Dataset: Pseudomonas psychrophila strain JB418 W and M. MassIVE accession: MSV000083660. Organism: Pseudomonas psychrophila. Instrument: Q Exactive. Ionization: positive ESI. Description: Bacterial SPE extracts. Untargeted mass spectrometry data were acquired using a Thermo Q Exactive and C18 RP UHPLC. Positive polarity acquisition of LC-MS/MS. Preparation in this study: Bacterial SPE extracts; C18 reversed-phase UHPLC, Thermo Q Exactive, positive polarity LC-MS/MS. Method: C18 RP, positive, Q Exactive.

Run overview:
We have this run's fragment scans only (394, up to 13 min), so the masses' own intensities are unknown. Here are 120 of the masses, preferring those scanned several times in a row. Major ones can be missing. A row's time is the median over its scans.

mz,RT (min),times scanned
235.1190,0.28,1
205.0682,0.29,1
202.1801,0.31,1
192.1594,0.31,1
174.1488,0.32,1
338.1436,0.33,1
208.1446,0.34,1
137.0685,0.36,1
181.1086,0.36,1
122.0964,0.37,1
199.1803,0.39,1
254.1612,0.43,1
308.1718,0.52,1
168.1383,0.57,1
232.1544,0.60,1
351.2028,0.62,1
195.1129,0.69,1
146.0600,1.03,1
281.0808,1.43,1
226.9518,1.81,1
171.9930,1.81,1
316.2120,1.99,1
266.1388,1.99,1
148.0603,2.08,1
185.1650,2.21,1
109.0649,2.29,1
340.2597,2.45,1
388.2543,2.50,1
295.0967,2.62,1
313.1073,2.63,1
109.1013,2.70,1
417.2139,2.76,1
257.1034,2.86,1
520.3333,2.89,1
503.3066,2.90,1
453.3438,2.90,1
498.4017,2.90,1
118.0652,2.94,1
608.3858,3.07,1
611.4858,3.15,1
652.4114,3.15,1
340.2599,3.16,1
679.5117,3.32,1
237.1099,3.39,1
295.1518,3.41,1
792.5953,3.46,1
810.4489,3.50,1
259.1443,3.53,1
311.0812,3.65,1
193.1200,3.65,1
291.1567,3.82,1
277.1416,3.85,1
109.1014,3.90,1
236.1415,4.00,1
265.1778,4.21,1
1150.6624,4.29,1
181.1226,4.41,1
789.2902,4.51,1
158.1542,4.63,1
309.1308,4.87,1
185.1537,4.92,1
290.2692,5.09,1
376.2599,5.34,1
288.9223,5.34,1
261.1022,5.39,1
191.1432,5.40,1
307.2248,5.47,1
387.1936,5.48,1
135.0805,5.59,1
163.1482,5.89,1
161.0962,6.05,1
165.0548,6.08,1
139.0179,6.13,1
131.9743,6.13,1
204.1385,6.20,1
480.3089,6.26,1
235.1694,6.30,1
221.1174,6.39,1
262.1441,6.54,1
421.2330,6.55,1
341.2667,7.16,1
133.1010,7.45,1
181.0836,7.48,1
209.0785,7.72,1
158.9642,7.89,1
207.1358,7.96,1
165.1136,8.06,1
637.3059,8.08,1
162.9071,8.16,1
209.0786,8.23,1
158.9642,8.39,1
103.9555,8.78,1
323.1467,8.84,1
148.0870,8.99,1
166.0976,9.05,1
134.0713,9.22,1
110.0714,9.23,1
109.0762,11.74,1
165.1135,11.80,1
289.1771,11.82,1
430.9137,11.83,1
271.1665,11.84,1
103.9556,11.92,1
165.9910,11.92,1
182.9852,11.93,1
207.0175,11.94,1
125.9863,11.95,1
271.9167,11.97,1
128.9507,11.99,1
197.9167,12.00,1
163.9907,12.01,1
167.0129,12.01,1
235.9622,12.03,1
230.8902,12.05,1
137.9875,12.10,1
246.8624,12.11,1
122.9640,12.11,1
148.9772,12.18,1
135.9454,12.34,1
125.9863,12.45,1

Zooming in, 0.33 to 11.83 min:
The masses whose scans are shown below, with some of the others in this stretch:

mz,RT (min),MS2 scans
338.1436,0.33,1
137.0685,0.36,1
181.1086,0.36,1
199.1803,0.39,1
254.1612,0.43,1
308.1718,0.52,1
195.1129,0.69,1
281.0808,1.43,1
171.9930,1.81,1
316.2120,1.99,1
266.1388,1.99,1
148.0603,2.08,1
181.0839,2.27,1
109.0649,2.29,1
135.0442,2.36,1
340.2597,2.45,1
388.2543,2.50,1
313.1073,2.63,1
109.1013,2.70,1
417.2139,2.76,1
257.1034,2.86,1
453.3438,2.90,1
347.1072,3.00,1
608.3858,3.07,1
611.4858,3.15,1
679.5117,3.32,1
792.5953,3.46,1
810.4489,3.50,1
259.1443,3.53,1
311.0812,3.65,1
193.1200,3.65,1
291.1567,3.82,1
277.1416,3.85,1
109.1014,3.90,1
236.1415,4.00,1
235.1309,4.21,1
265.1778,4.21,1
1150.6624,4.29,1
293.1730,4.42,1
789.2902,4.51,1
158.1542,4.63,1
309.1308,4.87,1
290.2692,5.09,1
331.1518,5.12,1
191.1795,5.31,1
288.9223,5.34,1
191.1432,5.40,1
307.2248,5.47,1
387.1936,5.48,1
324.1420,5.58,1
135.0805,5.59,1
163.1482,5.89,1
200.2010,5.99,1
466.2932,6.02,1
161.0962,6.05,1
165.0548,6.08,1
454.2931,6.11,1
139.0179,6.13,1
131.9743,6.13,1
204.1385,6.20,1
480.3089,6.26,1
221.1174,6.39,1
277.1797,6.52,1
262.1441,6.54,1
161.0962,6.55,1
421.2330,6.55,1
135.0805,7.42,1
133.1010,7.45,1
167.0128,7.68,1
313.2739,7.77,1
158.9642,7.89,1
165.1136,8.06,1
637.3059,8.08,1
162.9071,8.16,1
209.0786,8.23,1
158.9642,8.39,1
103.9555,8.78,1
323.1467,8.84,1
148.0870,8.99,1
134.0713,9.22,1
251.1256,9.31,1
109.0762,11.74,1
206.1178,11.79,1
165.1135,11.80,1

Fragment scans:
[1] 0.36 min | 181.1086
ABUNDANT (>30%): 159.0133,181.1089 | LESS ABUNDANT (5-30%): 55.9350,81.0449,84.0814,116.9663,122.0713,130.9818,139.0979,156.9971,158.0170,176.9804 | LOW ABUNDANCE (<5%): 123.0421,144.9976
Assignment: Ion formula C8H13N4O+; adduct and structure open. This scan alone may not settle the call.

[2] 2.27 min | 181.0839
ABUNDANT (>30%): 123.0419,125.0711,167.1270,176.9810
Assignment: Ion formula probably C8H14NaO3+. Possibly formed in the source.

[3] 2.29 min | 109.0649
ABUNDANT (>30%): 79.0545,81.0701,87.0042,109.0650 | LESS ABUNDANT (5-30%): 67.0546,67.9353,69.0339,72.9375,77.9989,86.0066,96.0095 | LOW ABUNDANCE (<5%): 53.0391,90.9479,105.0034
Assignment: Ion formula C7H9O+; adduct and structure open. This scan alone may not settle the call.
Ranked candidates for C7H8O [M+H]+: Benzyl alcohol, OCc1ccccc1, p=0.06; 2-propenylfuran, CC=Cc1ccco1, p=0.04; something else, p=0.90
Assigned peaks: m/z 109.0650 C7H9O+ precursor; m/z 81.0701 C6H9+ loss of CO; m/z 79.0545 C6H7+ loss of CH2O; m/z 69.0339 C4H5O+ loss of C3H4; m/z 67.0546 C5H7+ loss of C2H2O; m/z 53.0391 C4H5+ loss of C3H4O

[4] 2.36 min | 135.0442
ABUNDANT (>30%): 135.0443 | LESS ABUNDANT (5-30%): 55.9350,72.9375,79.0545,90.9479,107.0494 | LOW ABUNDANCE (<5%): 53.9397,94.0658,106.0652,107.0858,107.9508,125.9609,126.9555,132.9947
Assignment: Ion formula probably C8H7O2+. Possibly formed in the source.

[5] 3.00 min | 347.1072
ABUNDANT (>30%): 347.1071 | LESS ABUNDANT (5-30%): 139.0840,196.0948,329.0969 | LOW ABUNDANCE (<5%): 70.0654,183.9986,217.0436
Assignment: Losses from the precursor: H2O to 329.0969. By mass alone: 70.0654 C4H8N+. Formula candidates: C12H24N2NaO4S2+ 0.24. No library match.

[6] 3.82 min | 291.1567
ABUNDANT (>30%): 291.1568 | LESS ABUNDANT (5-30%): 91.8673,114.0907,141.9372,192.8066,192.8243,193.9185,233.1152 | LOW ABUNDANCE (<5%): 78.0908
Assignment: Ion formula probably C15H24NaO4+. Another ion of the same compound would help confirm this.

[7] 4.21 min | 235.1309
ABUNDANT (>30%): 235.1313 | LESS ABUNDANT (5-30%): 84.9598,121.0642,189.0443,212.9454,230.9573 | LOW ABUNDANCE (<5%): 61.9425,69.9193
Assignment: Ion formula probably C12H20NaO3+. Another ion of the same compound would help confirm this.

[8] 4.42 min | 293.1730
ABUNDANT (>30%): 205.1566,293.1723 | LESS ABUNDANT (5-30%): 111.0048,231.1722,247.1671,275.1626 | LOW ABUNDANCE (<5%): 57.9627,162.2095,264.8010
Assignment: C15H26NaO4+; most likely C15H26O4 as [M+Na]+. No structure assigned.
Assigned peaks: m/z 293.1723 C15H26NaO4+ precursor; m/z 275.1626 C15H24NaO3+ loss of H2O; m/z 247.1671 C14H24NaO2+ loss of CH2O2; m/z 231.1722 C14H24NaO+ loss of CH2O3; m/z 205.1566 C12H22NaO+ loss of C3H4O3; m/z 111.0048 C3H4NaO3+

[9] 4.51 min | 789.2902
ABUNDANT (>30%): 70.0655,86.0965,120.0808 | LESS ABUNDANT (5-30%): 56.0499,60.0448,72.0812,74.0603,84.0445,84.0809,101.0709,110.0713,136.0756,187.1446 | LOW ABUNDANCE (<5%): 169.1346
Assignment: By mass alone: 136.0756 C8H10NO+, 120.0808 C8H10N+, 110.0713 C5H8N3+, 101.0709 C4H9N2O+, 86.0965 C5H12N+, 84.0809 C5H10N+, 84.0445 C4H6NO+, 74.0603 C3H8NO+, 72.0812 C4H10N+, 70.0655 C4H8N+, 60.0448 C2H6NO+, 56.0499 C3H6N+. No formula scored well. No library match.

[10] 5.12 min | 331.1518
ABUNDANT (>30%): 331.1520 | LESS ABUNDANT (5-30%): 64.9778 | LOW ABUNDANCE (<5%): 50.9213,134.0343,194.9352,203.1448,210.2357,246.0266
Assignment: Ion formula probably C17H24NaO5+. Another ion of the same compound would help confirm this.

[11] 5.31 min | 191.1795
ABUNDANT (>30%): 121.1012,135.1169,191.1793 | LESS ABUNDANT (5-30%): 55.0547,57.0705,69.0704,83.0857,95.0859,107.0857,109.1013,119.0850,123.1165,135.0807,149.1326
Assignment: Ion formula C14H23+; adduct and structure open.
Assigned peaks: m/z 191.1793 C14H23+ precursor; m/z 149.1326 C11H17+ loss of C3H6; m/z 135.1169 C10H15+ loss of C4H8; m/z 123.1165 C9H15+ loss of C5H8; m/z 121.1012 C9H13+ loss of C5H10; m/z 119.0850 C9H11+ loss of C5H12; m/z 109.1013 C8H13+ loss of C6H10; m/z 107.0857 C8H11+ loss of C6H12; m/z 95.0859 C7H11+ loss of C7H12; m/z 83.0857 C6H11+; m/z 69.0704 C5H9+; m/z 57.0705 C4H9+; m/z 55.0547 C4H7+

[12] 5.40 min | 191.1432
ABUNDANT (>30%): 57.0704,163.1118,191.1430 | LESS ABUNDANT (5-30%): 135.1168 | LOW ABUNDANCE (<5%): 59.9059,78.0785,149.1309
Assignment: Ion formula C13H19O+; adduct and structure open.
Assigned peaks: m/z 191.1430 C13H19O+ precursor; m/z 163.1118 C11H15O+ loss of C2H4; m/z 135.1168 C10H15+ loss of C3H4O; m/z 57.0704 C4H9+

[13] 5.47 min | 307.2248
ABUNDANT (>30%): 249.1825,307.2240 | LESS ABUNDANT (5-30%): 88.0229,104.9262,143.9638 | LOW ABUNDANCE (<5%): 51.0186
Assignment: Ion formula probably C17H32NaO3+.
Ranked candidates for C17H32O3 [M+Na]+: 2-tetradecyloxirane-2-carboxylic acid, CCCCCCCCCCCCCCC1(C(=O)O)CO1, p=0.11; something else, p=0.89
Assigned peaks: m/z 307.2240 C17H32NaO3+ precursor; m/z 249.1825 C14H26NaO2+ loss of C3H6O

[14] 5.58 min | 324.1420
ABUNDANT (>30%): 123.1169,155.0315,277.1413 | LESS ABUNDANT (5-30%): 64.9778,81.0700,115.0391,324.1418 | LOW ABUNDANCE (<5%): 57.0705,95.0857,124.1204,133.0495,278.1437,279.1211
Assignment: C14H23NNaO6+; most likely C14H23NO6 as [M+Na]+. No structure assigned. Class: Fatty Acyls.
Assigned peaks: m/z 324.1418 C14H23NNaO6+ precursor; m/z 155.0315 C5H8NaO4+; m/z 123.1169 C9H15+; m/z 115.0391 C5H7O3+; m/z 95.0857 C7H11+; m/z 81.0700 C6H9+

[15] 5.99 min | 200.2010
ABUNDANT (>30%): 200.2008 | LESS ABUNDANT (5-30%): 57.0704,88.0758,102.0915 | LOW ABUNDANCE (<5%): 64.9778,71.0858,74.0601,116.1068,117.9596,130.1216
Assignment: C12H26NO+; most likely C12H25NO as [M+H]+. No structure assigned. Class: Fatty Acyls.
Ranked candidates for C12H25NO [M+H]+: Dodecanamide, CCCCCCCCCCCC(N)=O, p=0.38; N,N-Dimethyldecanamide, CCCCCCCCCC(=O)N(C)C, p=0.06; something else, p=0.56
Assigned peaks: m/z 200.2008 C12H26NO+ precursor; m/z 116.1068 C6H14NO+ loss of C6H12; m/z 102.0915 C5H12NO+ loss of C7H14; m/z 88.0758 C4H10NO+; m/z 74.0601 C3H8NO+; m/z 71.0858 C5H11+; m/z 57.0704 C4H9+

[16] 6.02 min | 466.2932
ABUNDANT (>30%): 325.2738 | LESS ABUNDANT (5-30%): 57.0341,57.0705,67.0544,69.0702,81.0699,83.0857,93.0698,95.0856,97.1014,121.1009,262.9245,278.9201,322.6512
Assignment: [M+H]+ of LPE 17:1, C22H44NO7P (rule-based lipid annotation). The chain is known only by its carbons and double bonds.
Assigned peaks: m/z 325.2738 C20H37O3+; m/z 121.1009 C9H13+; m/z 97.1014 C7H13+; m/z 95.0856 C7H11+; m/z 93.0698 C7H9+; m/z 83.0857 C6H11+; m/z 81.0699 C6H9+; m/z 69.0702 C5H9+; m/z 67.0544 C5H7+; m/z 57.0705 C4H9+; m/z 57.0341 C3H5O+

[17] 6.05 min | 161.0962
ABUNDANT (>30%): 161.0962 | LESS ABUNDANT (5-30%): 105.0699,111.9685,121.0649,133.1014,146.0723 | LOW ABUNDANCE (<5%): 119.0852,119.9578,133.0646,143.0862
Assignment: Ion formula C11H13O+; adduct and structure open.
Assigned peaks: m/z 161.0962 C11H13O+ precursor; m/z 146.0723 C10H10O+•; m/z 143.0862 C11H11+ loss of H2O; m/z 133.1014 C10H13+ loss of CO; m/z 133.0646 C9H9O+ loss of C2H4; m/z 121.0649 C8H9O+ loss of C3H4; m/z 119.0852 C9H11+ loss of C2H2O; m/z 105.0699 C8H9+ loss of C3H4O

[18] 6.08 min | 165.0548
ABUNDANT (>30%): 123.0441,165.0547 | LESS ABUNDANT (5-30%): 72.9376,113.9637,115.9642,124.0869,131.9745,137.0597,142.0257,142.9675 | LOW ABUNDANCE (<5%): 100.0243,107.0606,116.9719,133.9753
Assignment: Ion formula C9H9O3+; adduct and structure open.
Assigned peaks: m/z 165.0547 C9H9O3+ precursor; m/z 137.0597 C8H9O2+ loss of CO; m/z 123.0441 C7H7O2+ loss of C2H2O

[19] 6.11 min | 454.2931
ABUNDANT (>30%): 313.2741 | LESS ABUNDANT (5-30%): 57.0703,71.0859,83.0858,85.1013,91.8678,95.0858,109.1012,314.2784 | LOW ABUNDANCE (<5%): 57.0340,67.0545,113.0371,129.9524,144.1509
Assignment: Lipid: LPE 16:0 (C21H44NO7P, [M+H]+).
Assigned peaks: m/z 313.2741 C19H37O3+; m/z 113.0371 C2H10O3P+; m/z 109.1012 C8H13+; m/z 95.0858 C7H11+; m/z 85.1013 C6H13+; m/z 83.0858 C6H11+; m/z 71.0859 C5H11+; m/z 67.0545 C5H7+; m/z 57.0703 C4H9+; m/z 57.0340 C3H5O+

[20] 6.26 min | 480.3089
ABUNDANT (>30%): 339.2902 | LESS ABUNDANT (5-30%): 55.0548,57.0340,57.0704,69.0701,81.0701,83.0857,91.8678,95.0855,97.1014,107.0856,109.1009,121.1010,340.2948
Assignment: Fragments are those of a lysophosphatidylethanolamine. Mass fits LPE 18:1, C23H46NO7P, as [M+H]+. The chain is known only by its carbons and double bonds.
Assigned peaks: m/z 339.2902 C21H39O3+; m/z 121.1010 C9H13+; m/z 109.1009 C8H13+; m/z 107.0856 C8H11+; m/z 97.1014 C7H13+; m/z 95.0855 C7H11+; m/z 83.0857 C6H11+; m/z 81.0701 C6H9+; m/z 69.0701 C5H9+; m/z 57.0704 C4H9+; m/z 57.0340 C3H5O+; m/z 55.0548 C4H7+

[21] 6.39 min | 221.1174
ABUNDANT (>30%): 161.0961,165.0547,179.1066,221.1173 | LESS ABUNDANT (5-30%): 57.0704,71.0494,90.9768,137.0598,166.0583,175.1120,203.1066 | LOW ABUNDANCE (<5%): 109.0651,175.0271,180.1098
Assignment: Ion formula C13H17O3+; adduct and structure open.
Assigned peaks: m/z 221.1173 C13H17O3+ precursor; m/z 203.1066 C13H15O2+ loss of H2O; m/z 179.1066 C11H15O2+ loss of C2H2O; m/z 175.1120 C12H15O+ loss of CH2O2; m/z 165.0547 C9H9O3+ loss of C4H8; m/z 161.0961 C11H13O+ loss of C2H4O2; m/z 137.0598 C8H9O2+ loss of C5H8O; m/z 71.0494 C4H7O+; m/z 57.0704 C4H9+

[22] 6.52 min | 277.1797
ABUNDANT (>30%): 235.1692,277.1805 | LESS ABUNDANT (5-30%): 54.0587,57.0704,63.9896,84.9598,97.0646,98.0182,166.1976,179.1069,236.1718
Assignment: C17H25O3+; most likely C17H24O3 as [M+H]+. No structure assigned.
Ranked candidates for C17H24O3 [M+H]+: (2,6-ditert-butyl-4-formylphenyl) acetate, CC(=O)Oc1c(C(C)(C)C)cc(C=O)cc1C(C)(C)C, p=0.21; (2,4-ditert-butyl-6-formylphenyl) acetate, CC(=O)Oc1c(C=O)cc(C(C)(C)C)cc1C(C)(C)C, p=0.05; (3,6-ditert-butyl-2-formylphenyl) acetate, CC(=O)Oc1c(C(C)(C)C)ccc(C(C)(C)C)c1C=O, p=0.03; CC(=O)OC=C1C=C(C(C)(C)C)C(=O)C(C(C)(C)C)=C1, p=0.03; something else, p=0.68
Assigned peaks: m/z 277.1805 C17H25O3+ precursor; m/z 235.1692 C15H23O2+ loss of C2H2O; m/z 179.1069 C11H15O2+ loss of C6H10O; m/z 97.0646 C6H9O+; m/z 57.0704 C4H9+

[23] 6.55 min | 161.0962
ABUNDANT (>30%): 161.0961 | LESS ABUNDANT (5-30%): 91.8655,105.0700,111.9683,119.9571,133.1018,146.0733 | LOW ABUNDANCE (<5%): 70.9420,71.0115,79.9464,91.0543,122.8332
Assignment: Ion formula probably C11H13O+.

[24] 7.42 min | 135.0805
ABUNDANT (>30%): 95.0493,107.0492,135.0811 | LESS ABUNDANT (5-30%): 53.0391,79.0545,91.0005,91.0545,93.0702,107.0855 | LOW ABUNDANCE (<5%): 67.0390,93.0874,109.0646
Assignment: Level 2: C9H12O2 | [M+H-H2O]+ | CC(O)COc1ccccc1.
Assigned peaks: m/z 135.0811 C9H11O+ precursor; m/z 107.0855 C8H11+ loss of CO; m/z 107.0492 C7H7O+ loss of C2H4; m/z 95.0493 C6H7O+ loss of C3H4; m/z 91.0545 C7H7+ loss of C2H4O; m/z 79.0545 C6H7+ (piece *c1ccccc1)

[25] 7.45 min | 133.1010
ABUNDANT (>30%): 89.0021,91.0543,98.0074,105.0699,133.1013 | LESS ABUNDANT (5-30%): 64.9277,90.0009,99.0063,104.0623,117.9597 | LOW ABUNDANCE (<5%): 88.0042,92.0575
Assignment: Ion formula C10H13+; adduct and structure open.
Assigned peaks: m/z 133.1013 C10H13+ precursor; m/z 105.0699 C8H9+ loss of C2H4; m/z 104.0623 C8H8+•; m/z 91.0543 C7H7+ loss of C3H6

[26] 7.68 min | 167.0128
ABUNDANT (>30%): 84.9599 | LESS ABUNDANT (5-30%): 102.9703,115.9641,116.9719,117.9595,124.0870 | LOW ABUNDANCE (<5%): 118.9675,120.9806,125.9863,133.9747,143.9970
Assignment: Reads as inorganic or metal-containing ion.

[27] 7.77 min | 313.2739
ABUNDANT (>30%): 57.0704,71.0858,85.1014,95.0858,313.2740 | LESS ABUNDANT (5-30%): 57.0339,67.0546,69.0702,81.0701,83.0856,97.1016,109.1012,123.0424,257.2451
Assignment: Ion formula C19H37O3+; adduct and structure open. Class: Glycerolipids.
Assigned peaks: m/z 313.2740 C19H37O3+ precursor; m/z 109.1012 C8H13+; m/z 97.1016 C7H13+; m/z 95.0858 C7H11+; m/z 85.1014 C6H13+; m/z 83.0856 C6H11+; m/z 81.0701 C6H9+; m/z 71.0858 C5H11+; m/z 69.0702 C5H9+; m/z 67.0546 C5H7+; m/z 57.0704 C4H9+; m/z 57.0339 C3H5O+

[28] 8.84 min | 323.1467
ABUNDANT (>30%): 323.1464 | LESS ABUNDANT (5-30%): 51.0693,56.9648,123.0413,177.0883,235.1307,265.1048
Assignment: C15H24NaO6+; most likely C15H24O6 as [M+Na]+. No structure assigned.
Assigned peaks: m/z 323.1464 C15H24NaO6+ precursor; m/z 265.1048 C12H18NaO5+ loss of C3H6O; m/z 235.1307 C12H20NaO3+ loss of C3H4O3; m/z 177.0883 C9H14NaO2+; m/z 123.0413 C5H8NaO2+

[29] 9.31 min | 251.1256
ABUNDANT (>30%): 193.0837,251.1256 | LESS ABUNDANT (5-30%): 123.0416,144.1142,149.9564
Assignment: Ion formula C12H20NaO4+; adduct and structure open.
Assigned peaks: m/z 251.1256 C12H20NaO4+ precursor; m/z 193.0837 C9H14NaO3+ loss of C3H6O; m/z 123.0416 C5H8NaO2+

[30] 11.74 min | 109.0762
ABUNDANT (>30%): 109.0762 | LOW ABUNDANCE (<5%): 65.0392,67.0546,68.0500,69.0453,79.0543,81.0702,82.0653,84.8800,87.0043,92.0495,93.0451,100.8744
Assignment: Ion formula C6H9N2+; adduct and structure open. Class: Diazines.
Assigned peaks: m/z 109.0762 C6H9N2+ precursor; m/z 93.0451 C5H5N2+ loss of CH4; m/z 92.0495 C6H6N+ loss of NH3; m/z 82.0653 C5H8N+ loss of HCN; m/z 69.0453 C3H5N2+ loss of C3H4; m/z 68.0500 C4H6N+ loss of C2H3N; m/z 67.0546 C5H7+ loss of CH2N2; m/z 65.0392 C5H5+ loss of CH4N2

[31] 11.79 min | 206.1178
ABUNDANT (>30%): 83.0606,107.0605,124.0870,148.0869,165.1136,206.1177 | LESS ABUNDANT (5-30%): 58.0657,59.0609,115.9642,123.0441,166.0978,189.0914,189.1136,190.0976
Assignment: Ion formula probably C12H16NO2+. The call may need more than this one scan.

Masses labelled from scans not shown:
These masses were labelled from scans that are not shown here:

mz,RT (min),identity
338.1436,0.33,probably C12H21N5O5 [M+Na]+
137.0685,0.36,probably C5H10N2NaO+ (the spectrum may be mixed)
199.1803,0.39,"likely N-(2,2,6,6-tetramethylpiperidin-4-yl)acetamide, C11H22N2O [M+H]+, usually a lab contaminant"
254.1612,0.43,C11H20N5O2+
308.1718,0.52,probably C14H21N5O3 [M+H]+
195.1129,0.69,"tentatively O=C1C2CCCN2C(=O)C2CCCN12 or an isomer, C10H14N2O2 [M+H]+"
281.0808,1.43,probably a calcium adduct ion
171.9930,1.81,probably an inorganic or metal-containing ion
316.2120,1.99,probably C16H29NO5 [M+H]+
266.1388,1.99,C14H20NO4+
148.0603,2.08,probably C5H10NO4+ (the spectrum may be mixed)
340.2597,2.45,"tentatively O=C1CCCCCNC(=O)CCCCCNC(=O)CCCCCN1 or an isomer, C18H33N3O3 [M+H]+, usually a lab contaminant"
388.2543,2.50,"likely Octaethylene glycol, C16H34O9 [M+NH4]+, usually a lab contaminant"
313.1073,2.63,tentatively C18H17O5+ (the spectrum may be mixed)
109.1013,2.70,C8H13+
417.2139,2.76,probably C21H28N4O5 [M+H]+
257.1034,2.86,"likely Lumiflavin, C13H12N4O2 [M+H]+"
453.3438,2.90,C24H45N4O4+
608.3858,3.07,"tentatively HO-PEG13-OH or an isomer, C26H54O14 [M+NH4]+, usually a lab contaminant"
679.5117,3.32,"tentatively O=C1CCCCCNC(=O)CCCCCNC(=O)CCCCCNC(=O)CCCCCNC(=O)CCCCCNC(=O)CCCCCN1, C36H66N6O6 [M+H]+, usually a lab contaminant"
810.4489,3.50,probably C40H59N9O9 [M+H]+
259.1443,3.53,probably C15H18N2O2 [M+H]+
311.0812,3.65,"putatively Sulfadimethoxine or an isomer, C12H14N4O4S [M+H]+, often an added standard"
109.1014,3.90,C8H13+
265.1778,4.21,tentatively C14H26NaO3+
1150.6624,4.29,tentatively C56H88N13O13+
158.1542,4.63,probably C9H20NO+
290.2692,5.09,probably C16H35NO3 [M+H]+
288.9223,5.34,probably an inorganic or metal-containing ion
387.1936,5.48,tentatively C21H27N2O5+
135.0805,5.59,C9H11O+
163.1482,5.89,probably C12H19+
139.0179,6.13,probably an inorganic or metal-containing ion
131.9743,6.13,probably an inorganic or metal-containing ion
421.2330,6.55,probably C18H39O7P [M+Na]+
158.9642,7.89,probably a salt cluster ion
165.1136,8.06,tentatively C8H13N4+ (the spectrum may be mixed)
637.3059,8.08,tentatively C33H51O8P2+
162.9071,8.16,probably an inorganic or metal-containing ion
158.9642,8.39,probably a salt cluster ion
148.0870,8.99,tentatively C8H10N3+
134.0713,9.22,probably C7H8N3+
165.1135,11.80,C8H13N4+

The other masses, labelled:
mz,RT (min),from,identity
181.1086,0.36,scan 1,probably C8H13N4O+
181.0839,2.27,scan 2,tentatively C8H14NaO3+
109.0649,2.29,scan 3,probably C7H9O+
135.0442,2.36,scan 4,tentatively C8H7O2+
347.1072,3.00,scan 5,unassigned
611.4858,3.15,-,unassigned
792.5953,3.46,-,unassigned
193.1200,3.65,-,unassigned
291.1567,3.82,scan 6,tentatively C15H24NaO4+
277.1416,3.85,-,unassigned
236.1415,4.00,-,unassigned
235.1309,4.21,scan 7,tentatively C12H20NaO3+
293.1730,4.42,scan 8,probably C15H26O4 [M+Na]+
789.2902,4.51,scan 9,unassigned
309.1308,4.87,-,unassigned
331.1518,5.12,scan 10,tentatively C17H24NaO5+
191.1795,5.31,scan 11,C14H23+
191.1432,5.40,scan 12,C13H19O+
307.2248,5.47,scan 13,tentatively C17H32NaO3+
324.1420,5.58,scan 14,probably C14H23NO6 [M+Na]+
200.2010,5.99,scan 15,probably C12H25NO [M+H]+
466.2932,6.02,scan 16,"LPE 17:1, C22H44NO7P [M+H]+"
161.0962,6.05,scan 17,C11H13O+
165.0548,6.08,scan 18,C9H9O3+
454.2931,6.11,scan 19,"LPE 16:0, C21H44NO7P [M+H]+"
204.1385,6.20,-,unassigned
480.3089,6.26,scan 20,"LPE 18:1, C23H46NO7P [M+H]+"
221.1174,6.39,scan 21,C13H17O3+
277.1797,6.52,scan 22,probably C17H24O3 [M+H]+
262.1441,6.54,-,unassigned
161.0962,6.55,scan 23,tentatively C11H13O+
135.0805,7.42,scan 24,"putatively CC(O)COc1ccccc1, C9H12O2 [M+H-H2O]+, usually a lab contaminant"
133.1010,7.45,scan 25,C10H13+
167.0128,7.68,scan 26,probably an inorganic or metal-containing ion
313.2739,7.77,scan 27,C19H37O3+
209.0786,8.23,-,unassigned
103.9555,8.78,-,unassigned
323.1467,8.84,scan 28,probably C15H24O6 [M+Na]+
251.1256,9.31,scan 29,C12H20NaO4+
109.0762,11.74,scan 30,C6H9N2+
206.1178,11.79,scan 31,tentatively C12H16NO2+